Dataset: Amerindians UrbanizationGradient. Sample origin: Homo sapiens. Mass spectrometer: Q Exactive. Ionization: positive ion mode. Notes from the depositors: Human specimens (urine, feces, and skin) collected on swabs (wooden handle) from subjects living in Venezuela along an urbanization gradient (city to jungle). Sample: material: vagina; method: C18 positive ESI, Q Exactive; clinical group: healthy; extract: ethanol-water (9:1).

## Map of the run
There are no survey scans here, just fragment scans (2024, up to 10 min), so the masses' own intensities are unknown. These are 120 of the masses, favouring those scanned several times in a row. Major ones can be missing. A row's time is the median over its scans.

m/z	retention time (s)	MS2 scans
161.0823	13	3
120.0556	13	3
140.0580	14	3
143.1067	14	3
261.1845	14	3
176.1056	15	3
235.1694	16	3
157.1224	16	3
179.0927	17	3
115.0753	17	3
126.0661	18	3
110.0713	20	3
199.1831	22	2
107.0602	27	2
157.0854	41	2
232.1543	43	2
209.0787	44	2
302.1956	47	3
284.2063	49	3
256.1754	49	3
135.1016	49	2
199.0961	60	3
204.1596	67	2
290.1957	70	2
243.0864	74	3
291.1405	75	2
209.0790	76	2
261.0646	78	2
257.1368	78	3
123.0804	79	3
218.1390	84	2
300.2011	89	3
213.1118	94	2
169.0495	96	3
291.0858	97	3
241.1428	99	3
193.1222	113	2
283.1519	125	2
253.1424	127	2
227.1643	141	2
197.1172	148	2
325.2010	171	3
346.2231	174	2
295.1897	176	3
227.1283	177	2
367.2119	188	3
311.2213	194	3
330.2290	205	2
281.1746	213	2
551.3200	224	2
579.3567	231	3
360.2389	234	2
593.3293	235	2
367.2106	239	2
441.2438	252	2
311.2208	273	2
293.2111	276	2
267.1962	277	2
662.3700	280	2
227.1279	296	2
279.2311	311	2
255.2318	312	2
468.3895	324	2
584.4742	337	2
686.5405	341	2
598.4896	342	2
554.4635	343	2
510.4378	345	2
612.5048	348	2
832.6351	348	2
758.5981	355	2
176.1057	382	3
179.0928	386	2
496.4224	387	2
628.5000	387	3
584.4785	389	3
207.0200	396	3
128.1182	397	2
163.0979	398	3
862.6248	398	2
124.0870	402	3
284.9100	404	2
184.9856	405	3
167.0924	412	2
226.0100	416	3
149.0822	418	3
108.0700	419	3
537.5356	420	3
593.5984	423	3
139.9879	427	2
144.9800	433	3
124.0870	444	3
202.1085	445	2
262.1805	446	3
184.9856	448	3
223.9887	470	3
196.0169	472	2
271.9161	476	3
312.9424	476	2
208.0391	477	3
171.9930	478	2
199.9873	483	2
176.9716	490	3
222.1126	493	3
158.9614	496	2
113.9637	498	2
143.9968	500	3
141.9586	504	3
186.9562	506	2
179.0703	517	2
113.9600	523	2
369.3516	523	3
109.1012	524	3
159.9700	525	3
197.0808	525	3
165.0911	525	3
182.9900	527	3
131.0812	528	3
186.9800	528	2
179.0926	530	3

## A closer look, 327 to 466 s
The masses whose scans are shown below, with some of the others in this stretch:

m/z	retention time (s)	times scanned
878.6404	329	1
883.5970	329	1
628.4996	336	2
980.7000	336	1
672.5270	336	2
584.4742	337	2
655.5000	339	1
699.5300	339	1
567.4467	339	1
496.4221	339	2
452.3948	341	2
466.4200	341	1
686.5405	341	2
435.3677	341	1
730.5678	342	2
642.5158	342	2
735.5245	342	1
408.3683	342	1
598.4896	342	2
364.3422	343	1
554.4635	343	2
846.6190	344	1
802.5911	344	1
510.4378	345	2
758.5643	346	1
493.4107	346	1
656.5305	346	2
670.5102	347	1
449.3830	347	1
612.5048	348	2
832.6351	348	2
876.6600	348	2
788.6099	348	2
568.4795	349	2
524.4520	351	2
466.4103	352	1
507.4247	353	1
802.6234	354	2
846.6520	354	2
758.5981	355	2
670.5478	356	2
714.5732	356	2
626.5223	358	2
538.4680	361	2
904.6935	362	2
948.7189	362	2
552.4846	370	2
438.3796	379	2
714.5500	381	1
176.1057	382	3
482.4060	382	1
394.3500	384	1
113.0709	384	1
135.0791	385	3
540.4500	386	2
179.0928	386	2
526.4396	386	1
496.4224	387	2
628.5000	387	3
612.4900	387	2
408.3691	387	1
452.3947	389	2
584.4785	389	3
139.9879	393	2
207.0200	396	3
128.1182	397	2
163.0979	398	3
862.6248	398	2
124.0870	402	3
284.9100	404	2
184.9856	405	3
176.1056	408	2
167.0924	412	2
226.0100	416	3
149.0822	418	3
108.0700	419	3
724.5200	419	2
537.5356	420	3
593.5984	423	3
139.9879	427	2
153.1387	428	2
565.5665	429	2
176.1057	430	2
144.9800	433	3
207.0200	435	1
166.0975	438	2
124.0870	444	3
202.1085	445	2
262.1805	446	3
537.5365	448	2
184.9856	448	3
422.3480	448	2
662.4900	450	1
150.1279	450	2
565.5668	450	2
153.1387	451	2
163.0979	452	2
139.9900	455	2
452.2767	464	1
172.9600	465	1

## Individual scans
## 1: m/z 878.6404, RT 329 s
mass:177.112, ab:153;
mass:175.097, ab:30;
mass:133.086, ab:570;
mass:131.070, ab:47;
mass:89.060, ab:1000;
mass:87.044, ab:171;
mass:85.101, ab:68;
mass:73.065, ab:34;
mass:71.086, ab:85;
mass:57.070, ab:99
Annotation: [M+NH4]+ of C43H88O16; a weak lead is CCCCCCCCCCCCCOCCOCCOCCOCCOCCOCCOCCOCCOCCOCCOCCOCCOCCOCCOCCO or something close to it. Confidence 0.51. Class: Organooxygen compounds.
Peaks: 57.070 = C4H9+; 71.086 = C5H11+; 85.101 = C6H13+; 87.044 = C4H7O2+; 89.060 = C4H9O2+; 131.070 = C6H11O3+; 133.086 = C6H13O3+; 177.112 = C8H17O4+
Structure candidates for C43H88O16 [M+NH4]+, most likely first: CCCCCCCCCCCCCOCCOCCOCCOCCOCCOCCOCCOCCOCCOCCOCCOCCOCCOCCOCCO, p=0.28; CC(C)CCCCCCCCCCOCCOCCOCCOCCOCCOCCOCCOCCOCCOCCOCCOCCOCCOCCOCCO, p=0.07; none of these, p=0.65

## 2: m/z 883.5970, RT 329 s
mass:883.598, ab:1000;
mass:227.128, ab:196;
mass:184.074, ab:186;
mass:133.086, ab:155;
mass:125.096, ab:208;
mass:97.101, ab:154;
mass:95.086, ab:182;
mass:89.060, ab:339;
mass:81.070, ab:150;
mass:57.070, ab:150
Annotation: Comes out with scan 1, and together they fit one molecule, C43H88O16, as [M+NH4]+ there and [M+Na]+ here. Going by this scan only: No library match. No formula scored well. Fragments with one fitting formula: 133.086 C6H13O3+, 97.101 C7H13+, 95.086 C7H11+, 89.060 C4H9O2+, 81.070 C6H9+, 57.070 C4H9+. Commonly read as 133.086 (polyethylene glycol unit), 89.060 (polyethylene glycol unit), though other structures fit.

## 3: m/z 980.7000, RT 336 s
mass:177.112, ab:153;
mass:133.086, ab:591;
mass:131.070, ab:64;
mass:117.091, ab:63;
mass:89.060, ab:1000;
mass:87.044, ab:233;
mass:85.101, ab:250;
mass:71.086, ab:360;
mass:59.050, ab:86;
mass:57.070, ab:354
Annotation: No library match. No formula scored well. Fragments with one fitting formula: 133.086 C6H13O3+, 131.070 C6H11O3+, 117.091 C6H13O2+, 89.060 C4H9O2+, 87.044 C4H7O2+, 85.101 C6H13+, 71.086 C5H11+, 59.050 C3H7O+, 57.070 C4H9+. Commonly read as 133.086 (polyethylene glycol unit), 89.060 (polyethylene glycol unit), though other structures fit.

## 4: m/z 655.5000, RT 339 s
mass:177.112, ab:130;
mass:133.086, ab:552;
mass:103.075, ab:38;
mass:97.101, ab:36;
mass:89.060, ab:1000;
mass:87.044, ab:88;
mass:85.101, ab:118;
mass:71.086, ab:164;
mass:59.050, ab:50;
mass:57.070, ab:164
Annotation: [M+H]+ of C34H70O11; a weak lead is CCCCCCCCCCCCCCOCCOCCOCCOCCOCCOCCOCCOCCOCCOCCO or something close to it. Confidence 0.67. Class: Organooxygen compounds.
Peaks: 57.070 = C4H9+; 59.050 = C3H7O+; 71.086 = C5H11+; 85.101 = C6H13+; 87.044 = C4H7O2+; 89.060 = C4H9O2+; 133.086 = C6H13O3+; 177.112 = C8H17O4+

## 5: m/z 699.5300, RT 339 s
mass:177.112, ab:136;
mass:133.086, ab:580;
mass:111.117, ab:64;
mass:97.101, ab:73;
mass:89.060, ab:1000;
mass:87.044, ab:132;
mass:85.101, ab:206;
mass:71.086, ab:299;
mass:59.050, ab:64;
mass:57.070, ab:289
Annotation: [M+H]+ of C36H74O12; a weak lead is CCCCCCCCCCCCCCOCCOCCOCCOCCOCCOCCOCCOCCOCCOCCOCCO or something close to it. Confidence 0.53. Class: Organooxygen compounds.
Peaks: 57.070 = C4H9+; 59.050 = C3H7O+; 71.086 = C5H11+; 85.101 = C6H13+; 87.044 = C4H7O2+; 89.060 = C4H9O2+; 97.101 = C7H13+; 111.117 = C8H15+; 133.086 = C6H13O3+; 177.112 = C8H17O4+

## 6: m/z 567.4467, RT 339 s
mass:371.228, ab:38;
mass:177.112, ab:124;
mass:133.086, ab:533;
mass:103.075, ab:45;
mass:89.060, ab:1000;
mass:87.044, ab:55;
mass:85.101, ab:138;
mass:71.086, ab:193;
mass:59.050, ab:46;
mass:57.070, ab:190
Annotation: [M+H]+ of C30H62O9; a weak lead is CCCCCCCCCCCCCCOCCOCCOCCOCCOCCOCCOCCOCCO or something close to it. Confidence 0.51. Class: Organooxygen compounds.
Peaks: 57.070 = C4H9+; 59.050 = C3H7O+; 71.086 = C5H11+; 85.101 = C6H13+; 87.044 = C4H7O2+; 89.060 = C4H9O2+; 103.075 = C5H11O2+; 133.086 = C6H13O3+; 177.112 = C8H17O4+

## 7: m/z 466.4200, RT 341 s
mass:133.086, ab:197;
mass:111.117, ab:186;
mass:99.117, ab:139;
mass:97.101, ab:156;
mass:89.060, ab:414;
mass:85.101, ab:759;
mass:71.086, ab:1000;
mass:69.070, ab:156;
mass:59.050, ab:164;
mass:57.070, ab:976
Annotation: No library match. No formula scored well. Fragments with one fitting formula: 133.086 C6H13O3+, 111.117 C8H15+, 99.117 C7H15+, 97.101 C7H13+, 89.060 C4H9O2+, 85.101 C6H13+, 71.086 C5H11+, 69.070 C5H9+, 59.050 C3H7O+, 57.070 C4H9+. Commonly read as 133.086 (polyethylene glycol unit), 89.060 (polyethylene glycol unit), though other structures fit.

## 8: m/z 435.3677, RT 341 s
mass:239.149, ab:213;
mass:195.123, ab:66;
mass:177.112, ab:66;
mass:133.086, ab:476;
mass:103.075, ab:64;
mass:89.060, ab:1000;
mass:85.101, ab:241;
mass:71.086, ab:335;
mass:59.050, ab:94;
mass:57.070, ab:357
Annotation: [M+H]+ of C24H50O6; a weak lead is CCCCCCCCCCCCCCOCCOCCOCCOCCOCCO or something close to it. Confidence 0.54. Class: Organooxygen compounds.
Peaks: 57.070 = C4H9+; 59.050 = C3H7O+; 71.086 = C5H11+; 85.101 = C6H13+; 103.075 = C5H11O2+; 195.123 = C8H19O5+; 239.149 = C10H23O6+

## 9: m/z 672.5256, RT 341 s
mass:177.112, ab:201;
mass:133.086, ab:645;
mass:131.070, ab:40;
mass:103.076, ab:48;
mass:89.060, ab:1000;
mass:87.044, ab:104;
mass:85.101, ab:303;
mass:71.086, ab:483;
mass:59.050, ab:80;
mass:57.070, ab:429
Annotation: Appears at about the same time as scan 4, and together they fit one molecule, C34H70O11, as [M+H]+ there and [M+NH4]+ here. [M+NH4]+ of C34H70O11; a weak lead is CCCCCCCCCCCCCCOCCOCCOCCOCCOCCOCCOCCOCCOCCOCCO or something close to it. Confidence 0.59. Class: Organooxygen compounds.
Peaks: 57.070 = C4H9+; 59.050 = C3H7O+; 71.086 = C5H11+; 85.101 = C6H13+; 87.044 = C4H7O2+; 89.060 = C4H9O2+; 103.076 = C5H11O2+; 131.070 = C6H11O3+; 133.086 = C6H13O3+; 177.112 = C8H17O4+

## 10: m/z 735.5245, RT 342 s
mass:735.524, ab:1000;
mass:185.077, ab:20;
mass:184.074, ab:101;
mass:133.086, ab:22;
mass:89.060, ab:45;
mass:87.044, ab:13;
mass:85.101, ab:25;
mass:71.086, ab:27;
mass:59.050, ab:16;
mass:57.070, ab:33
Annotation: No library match. No formula scored well. Fragments with one fitting formula: 133.086 C6H13O3+, 89.060 C4H9O2+, 87.044 C4H7O2+, 85.101 C6H13+, 71.086 C5H11+, 59.050 C3H7O+, 57.070 C4H9+. Commonly read as 133.086 (polyethylene glycol unit), 89.060 (polyethylene glycol unit), though other structures fit.

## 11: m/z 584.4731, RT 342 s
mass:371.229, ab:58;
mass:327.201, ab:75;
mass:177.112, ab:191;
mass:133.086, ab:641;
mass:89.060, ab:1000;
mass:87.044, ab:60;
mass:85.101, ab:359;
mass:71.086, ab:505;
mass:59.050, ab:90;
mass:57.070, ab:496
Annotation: Elutes with scan 6, and the two masses fit one molecule, C30H62O9, as [M+H]+ there and [M+NH4]+ here. [M+NH4]+ of C30H62O9; a weak lead is CCCCCCCCCCCCCCOCCOCCOCCOCCOCCOCCOCCOCCO or something close to it. Confidence 0.50. Class: Organooxygen compounds.
Peaks: 57.070 = C4H9+; 59.050 = C3H7O+; 71.086 = C5H11+; 85.101 = C6H13+; 87.044 = C4H7O2+; 89.060 = C4H9O2+; 133.086 = C6H13O3+; 177.112 = C8H17O4+; 327.201 = C14H31O8+; 371.229 = C16H35O9+

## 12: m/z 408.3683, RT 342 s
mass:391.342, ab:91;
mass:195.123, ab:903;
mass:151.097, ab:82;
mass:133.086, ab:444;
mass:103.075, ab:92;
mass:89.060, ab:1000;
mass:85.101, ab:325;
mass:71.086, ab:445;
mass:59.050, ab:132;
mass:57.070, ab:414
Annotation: [M+NH4]+ of C22H46O5; a weak lead is 2-[2-[2-(2-tetradecoxyethoxy)ethoxy]ethoxy]ethanol, CCCCCCCCCCCCCCOCCOCCOCCOCCO or something close to it. Confidence 0.68. Class: Organooxygen compounds.
Peaks: 57.070 = C4H9+; 59.050 = C3H7O+; 71.086 = C5H11+; 85.101 = C6H13+; 103.075 = C5H11O2+; 151.097 = C6H15O4+; 195.123 = C8H19O5+; 391.342 = C22H47O5+

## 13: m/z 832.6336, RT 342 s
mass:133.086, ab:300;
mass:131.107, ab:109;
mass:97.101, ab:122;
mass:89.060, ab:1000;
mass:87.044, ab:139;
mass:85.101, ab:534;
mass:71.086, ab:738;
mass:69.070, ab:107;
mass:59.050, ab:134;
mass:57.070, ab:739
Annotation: [M+NH4]+ of C42H86O14; a weak lead is CCCCCCCCCCCCCCCCOCCOCCOCCOCCOCCOCCOCCOCCOCCOCCOCCOCCOCCO or something close to it. Confidence 0.51. Class: Organooxygen compounds.
Peaks: 57.070 = C4H9+; 59.050 = C3H7O+; 69.070 = C5H9+; 71.086 = C5H11+; 85.101 = C6H13+; 87.044 = C4H7O2+; 89.060 = C4H9O2+; 97.101 = C7H13+; 131.107 = C7H15O2+; 133.086 = C6H13O3+

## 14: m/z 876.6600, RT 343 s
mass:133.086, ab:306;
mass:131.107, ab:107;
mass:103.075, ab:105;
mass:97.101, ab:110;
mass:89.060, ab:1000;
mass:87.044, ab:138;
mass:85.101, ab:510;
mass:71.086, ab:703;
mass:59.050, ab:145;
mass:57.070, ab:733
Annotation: [M+NH4]+ of C44H90O15; a weak lead is CCCCCCCCCCCCCCCCOCCOCCOCCOCCOCCOCCOCCOCCOCCOCCOCCOCCOCCOCCO or something close to it. Confidence 0.51. Class: Organooxygen compounds.
Peaks: 57.070 = C4H9+; 59.050 = C3H7O+; 71.086 = C5H11+; 85.101 = C6H13+; 87.044 = C4H7O2+; 89.060 = C4H9O2+; 97.101 = C7H13+; 103.075 = C5H11O2+; 131.107 = C7H15O2+; 133.086 = C6H13O3+

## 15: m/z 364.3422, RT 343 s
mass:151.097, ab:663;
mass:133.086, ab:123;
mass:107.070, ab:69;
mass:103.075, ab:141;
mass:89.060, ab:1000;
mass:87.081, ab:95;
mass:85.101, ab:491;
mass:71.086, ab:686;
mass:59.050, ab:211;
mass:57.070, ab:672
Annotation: [M+NH4]+ of C20H42O4; a weak lead is 2-[2-(2-tetradecoxyethoxy)ethoxy]ethanol, CCCCCCCCCCCCCCOCCOCCOCCO or something close to it. Confidence 0.62. Class: Organooxygen compounds.
Peaks: 57.070 = C4H9+; 59.050 = C3H7O+; 71.086 = C5H11+; 85.101 = C6H13+; 87.081 = C5H11O+; 103.075 = C5H11O2+; 107.070 = C4H11O3+; 151.097 = C6H15O4+

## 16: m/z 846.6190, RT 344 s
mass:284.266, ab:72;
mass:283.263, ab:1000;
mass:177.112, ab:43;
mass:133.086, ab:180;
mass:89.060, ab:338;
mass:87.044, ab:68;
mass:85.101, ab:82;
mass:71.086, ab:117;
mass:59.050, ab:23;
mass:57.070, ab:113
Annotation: [M+NH4]+ of C42H84O15; a weak lead is CCCCCCCCCCCCCCCC(=O)OCCOCCOCCOCCOCCOCCOCCOCCOCCOCCOCCOCCOCCO or something close to it. This scan alone may not settle the call. Confidence 0.66.
Peaks: 57.070 = C4H9+; 71.086 = C5H11+; 85.101 = C6H13+; 87.044 = C4H7O2+; 89.060 = C4H9O2+; 133.086 = C6H13O3+; 177.112 = C8H17O4+; 283.263 = C18H35O2+

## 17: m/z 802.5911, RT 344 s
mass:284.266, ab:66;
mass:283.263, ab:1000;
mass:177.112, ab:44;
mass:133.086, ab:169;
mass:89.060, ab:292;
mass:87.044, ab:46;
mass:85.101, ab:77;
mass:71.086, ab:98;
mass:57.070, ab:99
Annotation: [M+NH4]+ of C40H80O14; probably CCCCCCCCCCCCCCCC(=O)OCCOCCOCCOCCOCCOCCOCCOCCOCCOCCOCCOCCO or a near isomer. Confidence 0.71. Class: Fatty Acyls.
Peaks: 57.070 = C4H9+; 71.086 = C5H11+; 85.101 = C6H13+; 87.044 = C4H7O2+; 89.060 = C4H9O2+; 133.086 = C6H13O3+; 177.112 = C8H17O4+; 283.263 = C18H35O2+

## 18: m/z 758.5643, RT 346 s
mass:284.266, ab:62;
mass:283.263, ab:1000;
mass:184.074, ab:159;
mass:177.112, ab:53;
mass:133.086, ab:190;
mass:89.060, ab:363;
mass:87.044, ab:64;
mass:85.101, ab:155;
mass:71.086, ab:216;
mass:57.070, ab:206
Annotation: [M+NH4]+ of C38H76O13; a weak lead is CCCCCCCCCCCCCCCC(=O)OCCOCCOCCOCCOCCOCCOCCOCCOCCOCCOCCO or something close to it. Confidence 0.68.
Peaks: 57.070 = C4H9+; 71.086 = C5H11+; 85.101 = C6H13+; 87.044 = C4H7O2+; 89.060 = C4H9O2+; 133.086 = C6H13O3+; 177.112 = C8H17O4+; 283.263 = C18H35O2+

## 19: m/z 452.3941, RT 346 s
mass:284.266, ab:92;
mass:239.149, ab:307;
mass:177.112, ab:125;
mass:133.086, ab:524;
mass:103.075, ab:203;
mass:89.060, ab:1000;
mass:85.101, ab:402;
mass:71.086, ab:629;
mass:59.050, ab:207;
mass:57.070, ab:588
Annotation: Comes out with scan 8, and together they fit one molecule, C24H50O6, as [M+H]+ there and [M+NH4]+ here. [M+NH4]+ of C24H50O6; a weak lead is CCCCCCCCCCCCCCOCCOCCOCCOCCOCCO or something close to it. Confidence 0.53. Class: Organooxygen compounds.
Peaks: 57.070 = C4H9+; 59.050 = C3H7O+; 71.086 = C5H11+; 85.101 = C6H13+; 103.075 = C5H11O2+; 239.149 = C10H23O6+

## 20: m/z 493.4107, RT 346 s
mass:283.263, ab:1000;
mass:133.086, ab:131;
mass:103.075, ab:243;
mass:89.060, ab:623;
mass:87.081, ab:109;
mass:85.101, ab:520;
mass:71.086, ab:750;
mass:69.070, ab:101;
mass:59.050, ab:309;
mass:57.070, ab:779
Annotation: Tentative composition C27H57O7+. Another ion of the same compound would help confirm this. Confidence 0.90.
Peaks: 57.070 = C4H9+; 59.050 = C3H7O+; 69.070 = C5H9+; 71.086 = C5H11+; 85.101 = C6H13+; 87.081 = C5H11O+; 103.075 = C5H11O2+

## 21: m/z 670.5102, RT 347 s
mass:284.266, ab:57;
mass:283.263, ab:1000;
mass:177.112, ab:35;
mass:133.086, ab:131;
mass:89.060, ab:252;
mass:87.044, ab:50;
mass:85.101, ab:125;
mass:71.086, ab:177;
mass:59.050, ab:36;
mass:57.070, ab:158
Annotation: [M+NH4]+ of C34H68O11; probably CCCCCCCCCCCCCCCC(=O)OCCOCCOCCOCCOCCOCCOCCOCCOCCO or a near isomer. Confidence 0.74. Class: Fatty Acyls.
Peaks: 57.070 = C4H9+; 71.086 = C5H11+; 85.101 = C6H13+; 87.044 = C4H7O2+; 89.060 = C4H9O2+; 133.086 = C6H13O3+; 283.263 = C18H35O2+

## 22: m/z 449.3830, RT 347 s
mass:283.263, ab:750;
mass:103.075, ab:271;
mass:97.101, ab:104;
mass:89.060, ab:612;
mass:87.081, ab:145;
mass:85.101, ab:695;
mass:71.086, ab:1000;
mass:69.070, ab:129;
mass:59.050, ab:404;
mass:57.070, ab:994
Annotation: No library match. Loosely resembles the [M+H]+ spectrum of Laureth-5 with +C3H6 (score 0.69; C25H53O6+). Formula candidates: C25H53O6+ 0.43. Fragments with one fitting formula: 103.075 C5H11O2+, 97.101 C7H13+, 89.060 C4H9O2+, 87.081 C5H11O+, 85.101 C6H13+, 71.086 C5H11+, 69.070 C5H9+, 59.050 C3H7O+, 57.070 C4H9+. Commonly read as 89.060 (polyethylene glycol unit), though other structures fit.

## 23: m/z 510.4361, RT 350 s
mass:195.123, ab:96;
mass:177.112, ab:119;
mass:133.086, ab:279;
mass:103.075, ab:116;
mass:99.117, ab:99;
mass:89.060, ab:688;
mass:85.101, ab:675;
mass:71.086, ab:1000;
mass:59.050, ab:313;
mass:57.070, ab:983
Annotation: [M+NH4]+ of C27H56O7; a weak lead is CCCCCCCCCCCCCCCOCCOCCOCCOCCOCCOCCO or something close to it. Confidence 0.52. Class: Organooxygen compounds.
Peaks: 57.070 = C4H9+; 59.050 = C3H7O+; 71.086 = C5H11+; 85.101 = C6H13+; 99.117 = C7H15+; 103.075 = C5H11O2+; 195.123 = C8H19O5+
Structure candidates for C27H56O7 [M+NH4]+, most likely first: CCCCCCCCCCCCCCCOCCOCCOCCOCCOCCOCCO, p=0.36; CCCCCCCCCCCCOCCOCCOCCOCCOCCOCCOC(C)C, p=0.05; none of these, p=0.59

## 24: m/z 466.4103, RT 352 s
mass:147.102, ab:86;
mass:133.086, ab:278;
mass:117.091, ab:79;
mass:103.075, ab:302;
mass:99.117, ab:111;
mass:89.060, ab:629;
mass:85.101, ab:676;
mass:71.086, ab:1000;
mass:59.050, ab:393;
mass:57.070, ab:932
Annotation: [M+NH4]+ of C25H52O6; a weak lead is CCCCCCCCCCCCCCCOCCOCCOCCOCCOCCO or something close to it. Confidence 0.51. Class: Organooxygen compounds.
Peaks: 57.070 = C4H9+; 59.050 = C3H7O+; 71.086 = C5H11+; 85.101 = C6H13+; 99.117 = C7H15+; 103.075 = C5H11O2+; 117.091 = C6H13O2+; 147.102 = C7H15O3+
Structure candidates for C25H52O6 [M+NH4]+, most likely first: CCCCCCCCCCCCCCCOCCOCCOCCOCCOCCO, p=0.13; CCCCCCCCCCCCCOCC(C)OCC(C)OCCOCCOCCO, p=0.05; none of these, p=0.82

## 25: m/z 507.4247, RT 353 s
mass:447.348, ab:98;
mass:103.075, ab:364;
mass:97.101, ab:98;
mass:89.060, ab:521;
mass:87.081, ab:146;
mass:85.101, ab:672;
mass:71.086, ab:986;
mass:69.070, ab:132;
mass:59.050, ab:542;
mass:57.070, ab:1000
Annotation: C28H59O7+; most likely C28H58O7 as [M+H]+. No structure assigned. Confidence 0.80. Class: Organooxygen compounds.
Peaks: 57.070 = C4H9+; 59.050 = C3H7O+; 69.070 = C5H9+; 71.086 = C5H11+; 85.101 = C6H13+; 87.081 = C5H11O+; 97.101 = C7H13+; 103.075 = C5H11O2+
Structure candidates for C28H58O7 [M+H]+, most likely first: CCCCCCCCCCCCCOCC(C)OCC(C)OCC(C)OCCOCCOCCO, p=0.20; CCCCCCCCCCCCOCC(C)OCC(C)OCC(C)OCC(C)OCCOCCO, p=0.16; CCCCCCCCCCCCCCOCC(C)OCC(C)OCCOCCOCCOCCO, p=0.04; none of these, p=0.60

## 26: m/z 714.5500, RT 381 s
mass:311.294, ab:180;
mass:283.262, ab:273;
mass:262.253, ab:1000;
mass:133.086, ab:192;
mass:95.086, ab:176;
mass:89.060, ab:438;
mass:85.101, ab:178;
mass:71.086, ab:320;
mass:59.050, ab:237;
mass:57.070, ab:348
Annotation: Tentative composition C40H76NO9+. Another ion of the same compound would help confirm this. Confidence 0.71.
Peaks: 57.070 = C4H9+; 59.050 = C3H7O+; 71.086 = C5H11+; 85.101 = C6H13+; 95.086 = C7H11+; 262.253 = C18H32N+; 283.262 = C18H35O2+; 311.294 = C20H39O2+

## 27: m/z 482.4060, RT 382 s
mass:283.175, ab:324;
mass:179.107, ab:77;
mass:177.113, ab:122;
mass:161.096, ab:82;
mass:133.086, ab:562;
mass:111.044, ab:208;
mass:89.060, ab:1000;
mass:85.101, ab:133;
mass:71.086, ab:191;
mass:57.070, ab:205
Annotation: C25H56NO7+; most likely C25H52O7 as [M+NH4]+. No structure assigned. Confidence 0.81.
Peaks: 57.070 = C4H9+; 71.086 = C5H11+; 85.101 = C6H13+; 111.044 = C6H7O2+; 161.096 = C11H13O+; 179.107 = C11H15O2+; 283.175 = C12H27O7+
Structure candidates for C25H52O7 [M+NH4]+, most likely first: CCCCCCCCCCCCCOCCOCCOCCOCCOCCOCCO, p=0.13; CCCCCCCCCCCC(C)OCCOCCOCCOCCOCCOCCO (in silico), p=0.07; none of these, p=0.80

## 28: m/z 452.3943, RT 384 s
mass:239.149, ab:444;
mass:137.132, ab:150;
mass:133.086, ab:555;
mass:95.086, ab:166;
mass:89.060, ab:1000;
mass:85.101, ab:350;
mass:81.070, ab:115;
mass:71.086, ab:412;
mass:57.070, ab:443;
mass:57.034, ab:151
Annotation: [M+NH4]+ of C24H50O6; a weak lead is CCCCCCCCCCCCCCOCCOCCOCCOCCOCCO or something close to it. Confidence 0.52. Class: Organooxygen compounds.
Peaks: 57.034 = C3H5O+; 57.070 = C4H9+; 71.086 = C5H11+; 81.070 = C6H9+; 85.101 = C6H13+; 95.086 = C7H11+; 137.132 = C10H17+; 239.149 = C10H23O6+
Structure candidates for C24H50O6 [M+NH4]+, most likely first: CCCCCCCCCCCCCCOCCOCCOCCOCCOCCO, p=0.37; none of these, p=0.63

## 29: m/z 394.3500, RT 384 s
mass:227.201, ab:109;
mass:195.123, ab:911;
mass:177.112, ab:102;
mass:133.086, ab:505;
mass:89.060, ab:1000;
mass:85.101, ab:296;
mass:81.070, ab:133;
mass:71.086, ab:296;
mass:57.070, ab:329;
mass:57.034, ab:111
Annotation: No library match. No formula scored well. Fragments with one fitting formula: 133.086 C6H13O3+, 89.060 C4H9O2+, 85.101 C6H13+, 81.070 C6H9+, 71.086 C5H11+, 57.070 C4H9+, 57.034 C3H5O+. Commonly read as 133.086 (polyethylene glycol unit), 89.060 (polyethylene glycol unit), though other structures fit.

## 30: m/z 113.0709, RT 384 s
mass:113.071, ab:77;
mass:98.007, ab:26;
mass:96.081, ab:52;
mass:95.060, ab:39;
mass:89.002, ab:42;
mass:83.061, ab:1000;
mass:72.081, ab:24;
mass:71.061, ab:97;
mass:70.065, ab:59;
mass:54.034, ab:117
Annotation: C5H9N2O+; most likely C5H8N2O as [M+H]+. No structure assigned. Confidence 0.77.
Peaks: 54.034 = C3H4N+; 70.065 = C4H8N+; 71.061 = C3H7N2+; 83.061 = C4H7N2+; 113.071 = C5H9N2O+ precursor

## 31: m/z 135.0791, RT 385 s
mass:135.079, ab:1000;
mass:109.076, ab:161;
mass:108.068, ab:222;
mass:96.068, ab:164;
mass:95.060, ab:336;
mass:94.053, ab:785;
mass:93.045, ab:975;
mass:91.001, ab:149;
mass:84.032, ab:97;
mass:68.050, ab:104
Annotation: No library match. No formula scored well. Mass differences fit HCN to 108.068. Fragments with one fitting formula: 95.060 C5H7N2+, 93.045 C5H5N2+, 68.050 C4H6N+.

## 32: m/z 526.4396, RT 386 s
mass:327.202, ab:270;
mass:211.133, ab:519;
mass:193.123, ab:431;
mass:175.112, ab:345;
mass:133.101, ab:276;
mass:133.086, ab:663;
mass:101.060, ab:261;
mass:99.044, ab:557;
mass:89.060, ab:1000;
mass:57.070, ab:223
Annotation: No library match. No formula scored well. Fragments with one fitting formula: 133.101 C10H13+, 133.086 C6H13O3+, 101.060 C5H9O2+, 99.044 C5H7O2+, 89.060 C4H9O2+, 57.070 C4H9+. Commonly read as 133.086 (polyethylene glycol unit), 89.060 (polyethylene glycol unit), though other structures fit.

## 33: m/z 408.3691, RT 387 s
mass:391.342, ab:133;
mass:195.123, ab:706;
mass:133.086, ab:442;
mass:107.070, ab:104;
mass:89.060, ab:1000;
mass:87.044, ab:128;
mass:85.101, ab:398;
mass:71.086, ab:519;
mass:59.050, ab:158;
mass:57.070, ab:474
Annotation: [M+NH4]+ of C22H46O5; a weak lead is 2-[2-[2-(2-tetradecoxyethoxy)ethoxy]ethoxy]ethanol, CCCCCCCCCCCCCCOCCOCCOCCOCCO or something close to it. Confidence 0.68. Class: Organooxygen compounds.
Peaks: 57.070 = C4H9+; 59.050 = C3H7O+; 71.086 = C5H11+; 85.101 = C6H13+; 87.044 = C4H7O2+; 107.070 = C4H11O3+; 195.123 = C8H19O5+; 391.342 = C22H47O5+

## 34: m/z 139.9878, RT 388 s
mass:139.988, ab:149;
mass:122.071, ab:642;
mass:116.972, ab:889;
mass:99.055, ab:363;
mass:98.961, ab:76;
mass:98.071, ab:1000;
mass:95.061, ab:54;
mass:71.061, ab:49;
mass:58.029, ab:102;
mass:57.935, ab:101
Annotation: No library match. No formula scored well.

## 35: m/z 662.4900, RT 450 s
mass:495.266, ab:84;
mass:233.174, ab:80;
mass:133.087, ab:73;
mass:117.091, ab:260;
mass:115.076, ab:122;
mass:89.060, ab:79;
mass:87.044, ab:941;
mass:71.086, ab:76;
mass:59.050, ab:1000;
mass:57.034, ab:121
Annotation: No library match. Formula candidates: C39H69NO5P+ 0.25. Fragments with one fitting formula: 133.087 C6H13O3+, 117.091 C6H13O2+, 115.076 C6H11O2+, 89.060 C4H9O2+, 87.044 C4H7O2+, 71.086 C5H11+, 59.050 C3H7O+, 57.034 C3H5O+.

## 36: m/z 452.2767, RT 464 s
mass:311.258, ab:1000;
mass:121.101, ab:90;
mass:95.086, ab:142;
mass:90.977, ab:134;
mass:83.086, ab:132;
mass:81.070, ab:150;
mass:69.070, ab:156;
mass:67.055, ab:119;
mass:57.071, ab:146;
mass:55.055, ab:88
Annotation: lysophosphatidylethanolamine; LPE 16:1; C21H42NO7P; [M+H]+. The chain is known only by its carbons and double bonds.
Peaks: 55.055 = C4H7+; 57.071 = C4H9+; 67.055 = C5H7+; 69.070 = C5H9+; 81.070 = C6H9+; 83.086 = C6H11+; 95.086 = C7H11+; 311.258 = C19H35O3+

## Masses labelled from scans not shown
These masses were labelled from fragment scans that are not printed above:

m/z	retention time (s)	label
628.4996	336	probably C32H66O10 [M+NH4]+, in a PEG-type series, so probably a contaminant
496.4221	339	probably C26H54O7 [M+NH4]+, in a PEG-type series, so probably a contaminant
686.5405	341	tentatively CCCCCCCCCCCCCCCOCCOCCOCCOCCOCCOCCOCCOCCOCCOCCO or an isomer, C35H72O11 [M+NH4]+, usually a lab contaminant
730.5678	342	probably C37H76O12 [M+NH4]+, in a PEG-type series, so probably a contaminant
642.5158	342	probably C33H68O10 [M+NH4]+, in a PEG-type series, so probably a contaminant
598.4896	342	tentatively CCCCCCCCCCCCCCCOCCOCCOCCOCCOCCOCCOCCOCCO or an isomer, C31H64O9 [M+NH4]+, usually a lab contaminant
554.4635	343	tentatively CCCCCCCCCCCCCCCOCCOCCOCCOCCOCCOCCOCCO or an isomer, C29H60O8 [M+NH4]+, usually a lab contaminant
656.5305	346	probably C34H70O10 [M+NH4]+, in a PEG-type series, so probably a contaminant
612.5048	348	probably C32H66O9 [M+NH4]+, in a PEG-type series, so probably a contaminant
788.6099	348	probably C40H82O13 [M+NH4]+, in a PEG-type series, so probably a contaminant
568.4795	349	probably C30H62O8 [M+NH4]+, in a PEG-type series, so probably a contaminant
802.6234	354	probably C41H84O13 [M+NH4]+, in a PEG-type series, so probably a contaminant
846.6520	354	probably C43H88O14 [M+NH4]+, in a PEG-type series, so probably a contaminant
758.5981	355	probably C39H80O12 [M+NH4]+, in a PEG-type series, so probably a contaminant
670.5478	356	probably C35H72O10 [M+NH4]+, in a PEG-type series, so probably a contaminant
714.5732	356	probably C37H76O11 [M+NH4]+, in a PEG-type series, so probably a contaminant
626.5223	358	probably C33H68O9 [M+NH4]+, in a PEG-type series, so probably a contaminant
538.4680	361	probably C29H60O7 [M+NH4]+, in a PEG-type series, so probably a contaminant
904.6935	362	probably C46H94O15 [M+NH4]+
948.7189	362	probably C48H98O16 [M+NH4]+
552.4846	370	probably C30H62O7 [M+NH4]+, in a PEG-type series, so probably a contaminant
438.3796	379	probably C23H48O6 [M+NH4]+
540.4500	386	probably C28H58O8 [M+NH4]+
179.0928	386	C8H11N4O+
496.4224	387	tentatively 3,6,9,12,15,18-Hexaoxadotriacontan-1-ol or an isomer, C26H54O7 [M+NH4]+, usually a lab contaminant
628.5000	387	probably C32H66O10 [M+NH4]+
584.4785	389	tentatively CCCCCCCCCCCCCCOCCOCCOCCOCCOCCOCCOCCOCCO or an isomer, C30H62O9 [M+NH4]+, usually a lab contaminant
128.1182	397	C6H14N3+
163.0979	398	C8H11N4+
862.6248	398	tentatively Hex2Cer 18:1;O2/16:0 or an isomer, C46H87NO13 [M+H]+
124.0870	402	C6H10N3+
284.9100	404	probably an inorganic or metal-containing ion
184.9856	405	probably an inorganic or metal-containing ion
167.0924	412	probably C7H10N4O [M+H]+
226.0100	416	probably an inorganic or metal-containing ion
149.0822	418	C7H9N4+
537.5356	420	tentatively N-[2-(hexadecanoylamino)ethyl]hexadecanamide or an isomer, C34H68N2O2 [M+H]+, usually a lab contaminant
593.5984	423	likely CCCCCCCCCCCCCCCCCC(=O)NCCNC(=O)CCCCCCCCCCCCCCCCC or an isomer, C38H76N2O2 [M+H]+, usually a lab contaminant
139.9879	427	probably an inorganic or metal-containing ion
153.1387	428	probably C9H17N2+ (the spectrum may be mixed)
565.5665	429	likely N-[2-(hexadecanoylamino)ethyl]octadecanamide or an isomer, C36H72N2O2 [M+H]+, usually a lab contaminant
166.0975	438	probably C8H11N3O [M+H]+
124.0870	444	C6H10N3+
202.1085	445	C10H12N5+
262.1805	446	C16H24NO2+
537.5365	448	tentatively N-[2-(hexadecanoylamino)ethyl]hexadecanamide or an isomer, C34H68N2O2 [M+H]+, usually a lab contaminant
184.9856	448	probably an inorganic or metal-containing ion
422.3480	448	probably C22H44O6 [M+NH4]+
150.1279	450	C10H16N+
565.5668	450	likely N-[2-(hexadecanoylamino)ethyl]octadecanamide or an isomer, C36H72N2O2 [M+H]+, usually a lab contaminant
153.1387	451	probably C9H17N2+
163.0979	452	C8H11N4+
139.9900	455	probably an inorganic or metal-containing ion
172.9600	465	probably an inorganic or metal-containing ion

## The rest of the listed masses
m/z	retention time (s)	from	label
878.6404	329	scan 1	tentatively CCCCCCCCCCCCCOCCOCCOCCOCCOCCOCCOCCOCCOCCOCCOCCOCCOCCOCCOCCO or an isomer, C43H88O16 [M+NH4]+, usually a lab contaminant
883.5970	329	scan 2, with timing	probably [M+Na]+ of the molecule that gives 878.6404 (C43H88O16), usually a lab contaminant
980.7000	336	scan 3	unknown
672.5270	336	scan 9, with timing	probably [M+NH4]+ of the molecule that gives 655.5000 (C34H70O11), usually a lab contaminant
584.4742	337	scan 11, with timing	probably [M+NH4]+ of the molecule that gives 567.4467 (tentatively CCCCCCCCCCCCCCOCCOCCOCCOCCOCCOCCOCCOCCO or an isomer), usually a lab contaminant
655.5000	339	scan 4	tentatively CCCCCCCCCCCCCCOCCOCCOCCOCCOCCOCCOCCOCCOCCOCCO or an isomer, C34H70O11 [M+H]+, usually a lab contaminant
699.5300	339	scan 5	tentatively CCCCCCCCCCCCCCOCCOCCOCCOCCOCCOCCOCCOCCOCCOCCOCCO or an isomer, C36H74O12 [M+H]+, usually a lab contaminant
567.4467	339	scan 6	tentatively CCCCCCCCCCCCCCOCCOCCOCCOCCOCCOCCOCCOCCO or an isomer, C30H62O9 [M+H]+, usually a lab contaminant
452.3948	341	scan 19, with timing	probably [M+NH4]+ of the molecule that gives 435.3677 (tentatively CCCCCCCCCCCCCCOCCOCCOCCOCCOCCO or an isomer), usually a lab contaminant
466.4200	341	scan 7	unknown
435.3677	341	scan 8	tentatively CCCCCCCCCCCCCCOCCOCCOCCOCCOCCO or an isomer, C24H50O6 [M+H]+, usually a lab contaminant
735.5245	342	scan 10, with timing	probably [M+Na]+ of the molecule that gives 730.5678 (C37H76O12), in a PEG-type series, so probably a contaminant
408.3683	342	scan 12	tentatively 2-[2-[2-(2-tetradecoxyethoxy)ethoxy]ethoxy]ethanol or an isomer, C22H46O5 [M+NH4]+, usually a lab contaminant
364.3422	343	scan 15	tentatively 2-[2-(2-tetradecoxyethoxy)ethoxy]ethanol or an isomer, C20H42O4 [M+NH4]+, usually a lab contaminant
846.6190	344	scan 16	tentatively CCCCCCCCCCCCCCCC(=O)OCCOCCOCCOCCOCCOCCOCCOCCOCCOCCOCCOCCOCCO or an isomer, C42H84O15 [M+NH4]+, usually a lab contaminant
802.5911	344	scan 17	likely CCCCCCCCCCCCCCCC(=O)OCCOCCOCCOCCOCCOCCOCCOCCOCCOCCOCCOCCO or an isomer, C40H80O14 [M+NH4]+, usually a lab contaminant
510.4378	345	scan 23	tentatively CCCCCCCCCCCCCCCOCCOCCOCCOCCOCCOCCO or an isomer, C27H56O7 [M+NH4]+, usually a lab contaminant
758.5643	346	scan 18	tentatively CCCCCCCCCCCCCCCC(=O)OCCOCCOCCOCCOCCOCCOCCOCCOCCOCCOCCO or an isomer, C38H76O13 [M+NH4]+, usually a lab contaminant
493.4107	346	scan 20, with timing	probably [M+H]+ of the molecule that gives 510.4378 (tentatively CCCCCCCCCCCCCCCOCCOCCOCCOCCOCCOCCO or an isomer), usually a lab contaminant
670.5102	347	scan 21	likely CCCCCCCCCCCCCCCC(=O)OCCOCCOCCOCCOCCOCCOCCOCCOCCO or an isomer, C34H68O11 [M+NH4]+, usually a lab contaminant
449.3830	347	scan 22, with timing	probably [M+H]+ of the molecule that gives 466.4103 (tentatively CCCCCCCCCCCCCCCOCCOCCOCCOCCOCCO or an isomer), usually a lab contaminant
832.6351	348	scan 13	tentatively CCCCCCCCCCCCCCCCOCCOCCOCCOCCOCCOCCOCCOCCOCCOCCOCCOCCOCCO or an isomer, C42H86O14 [M+NH4]+, usually a lab contaminant
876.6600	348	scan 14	tentatively CCCCCCCCCCCCCCCCOCCOCCOCCOCCOCCOCCOCCOCCOCCOCCOCCOCCOCCOCCO or an isomer, C44H90O15 [M+NH4]+, usually a lab contaminant
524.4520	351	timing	probably [M+NH4]+ of the molecule that gives 507.4247 (C28H58O7)
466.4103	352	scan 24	tentatively CCCCCCCCCCCCCCCOCCOCCOCCOCCOCCO or an isomer, C25H52O6 [M+NH4]+, usually a lab contaminant
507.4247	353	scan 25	probably C28H58O7 [M+H]+
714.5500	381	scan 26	tentatively C40H76NO9+
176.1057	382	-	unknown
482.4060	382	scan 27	probably C25H52O7 [M+NH4]+
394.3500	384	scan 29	unknown
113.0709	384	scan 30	probably C5H8N2O [M+H]+
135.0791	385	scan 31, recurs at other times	unknown (perhaps background, or a peak's tail)
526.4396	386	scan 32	unknown
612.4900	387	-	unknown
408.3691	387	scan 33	tentatively 2-[2-[2-(2-tetradecoxyethoxy)ethoxy]ethoxy]ethanol or an isomer, C22H46O5 [M+NH4]+, usually a lab contaminant
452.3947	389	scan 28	tentatively CCCCCCCCCCCCCCOCCOCCOCCOCCOCCO or an isomer, C24H50O6 [M+NH4]+, usually a lab contaminant
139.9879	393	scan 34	unknown
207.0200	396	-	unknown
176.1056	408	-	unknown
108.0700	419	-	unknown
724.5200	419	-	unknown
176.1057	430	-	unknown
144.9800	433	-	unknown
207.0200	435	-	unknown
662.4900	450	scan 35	unknown
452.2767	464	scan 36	LPE 16:1, C21H42NO7P [M+H]+

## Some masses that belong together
- At 329 s, 2 masses probably come from one molecule, tentatively CCCCCCCCCCCCCOCCOCCOCCOCCOCCOCCOCCOCCOCCOCCOCCOCCOCCOCCOCCO or an isomer (C43H88O16), usually a lab contaminant: 878.6404 [M+NH4]+ and 883.5970 [M+Na]+.
- At 339 s, 2 masses probably come from one molecule, tentatively CCCCCCCCCCCCCCOCCOCCOCCOCCOCCOCCOCCOCCOCCOCCO or an isomer (C34H70O11), usually a lab contaminant: 655.5000 [M+H]+ and 672.5270 [M+NH4]+.
- At 339 s, 2 masses probably come from one molecule, tentatively CCCCCCCCCCCCCCOCCOCCOCCOCCOCCOCCOCCOCCO or an isomer (C30H62O9), usually a lab contaminant: 567.4467 [M+H]+ and 584.4742 [M+NH4]+.
- At 341 s, 2 masses probably come from one molecule, tentatively CCCCCCCCCCCCCCOCCOCCOCCOCCOCCO or an isomer (C24H50O6), usually a lab contaminant: 435.3677 [M+H]+ and 452.3948 [M+NH4]+.
- At 342 s, 2 masses probably come from one molecule, C37H76O12, in a PEG-type series, so probably a contaminant: 730.5678 [M+NH4]+ and 735.5245 [M+Na]+.
- At 345 s, 2 masses probably come from one molecule, tentatively CCCCCCCCCCCCCCCOCCOCCOCCOCCOCCOCCO or an isomer (C27H56O7), usually a lab contaminant: 510.4378 [M+NH4]+ and 493.4107 [M+H]+.
- At 352 s, 2 masses probably come from one molecule, tentatively CCCCCCCCCCCCCCCOCCOCCOCCOCCOCCO or an isomer (C25H52O6), usually a lab contaminant: 466.4103 [M+NH4]+ and 449.3830 [M+H]+.
- At 353 s, 2 masses probably come from one molecule, C28H58O7: 507.4247 [M+H]+ and 524.4520 [M+NH4]+.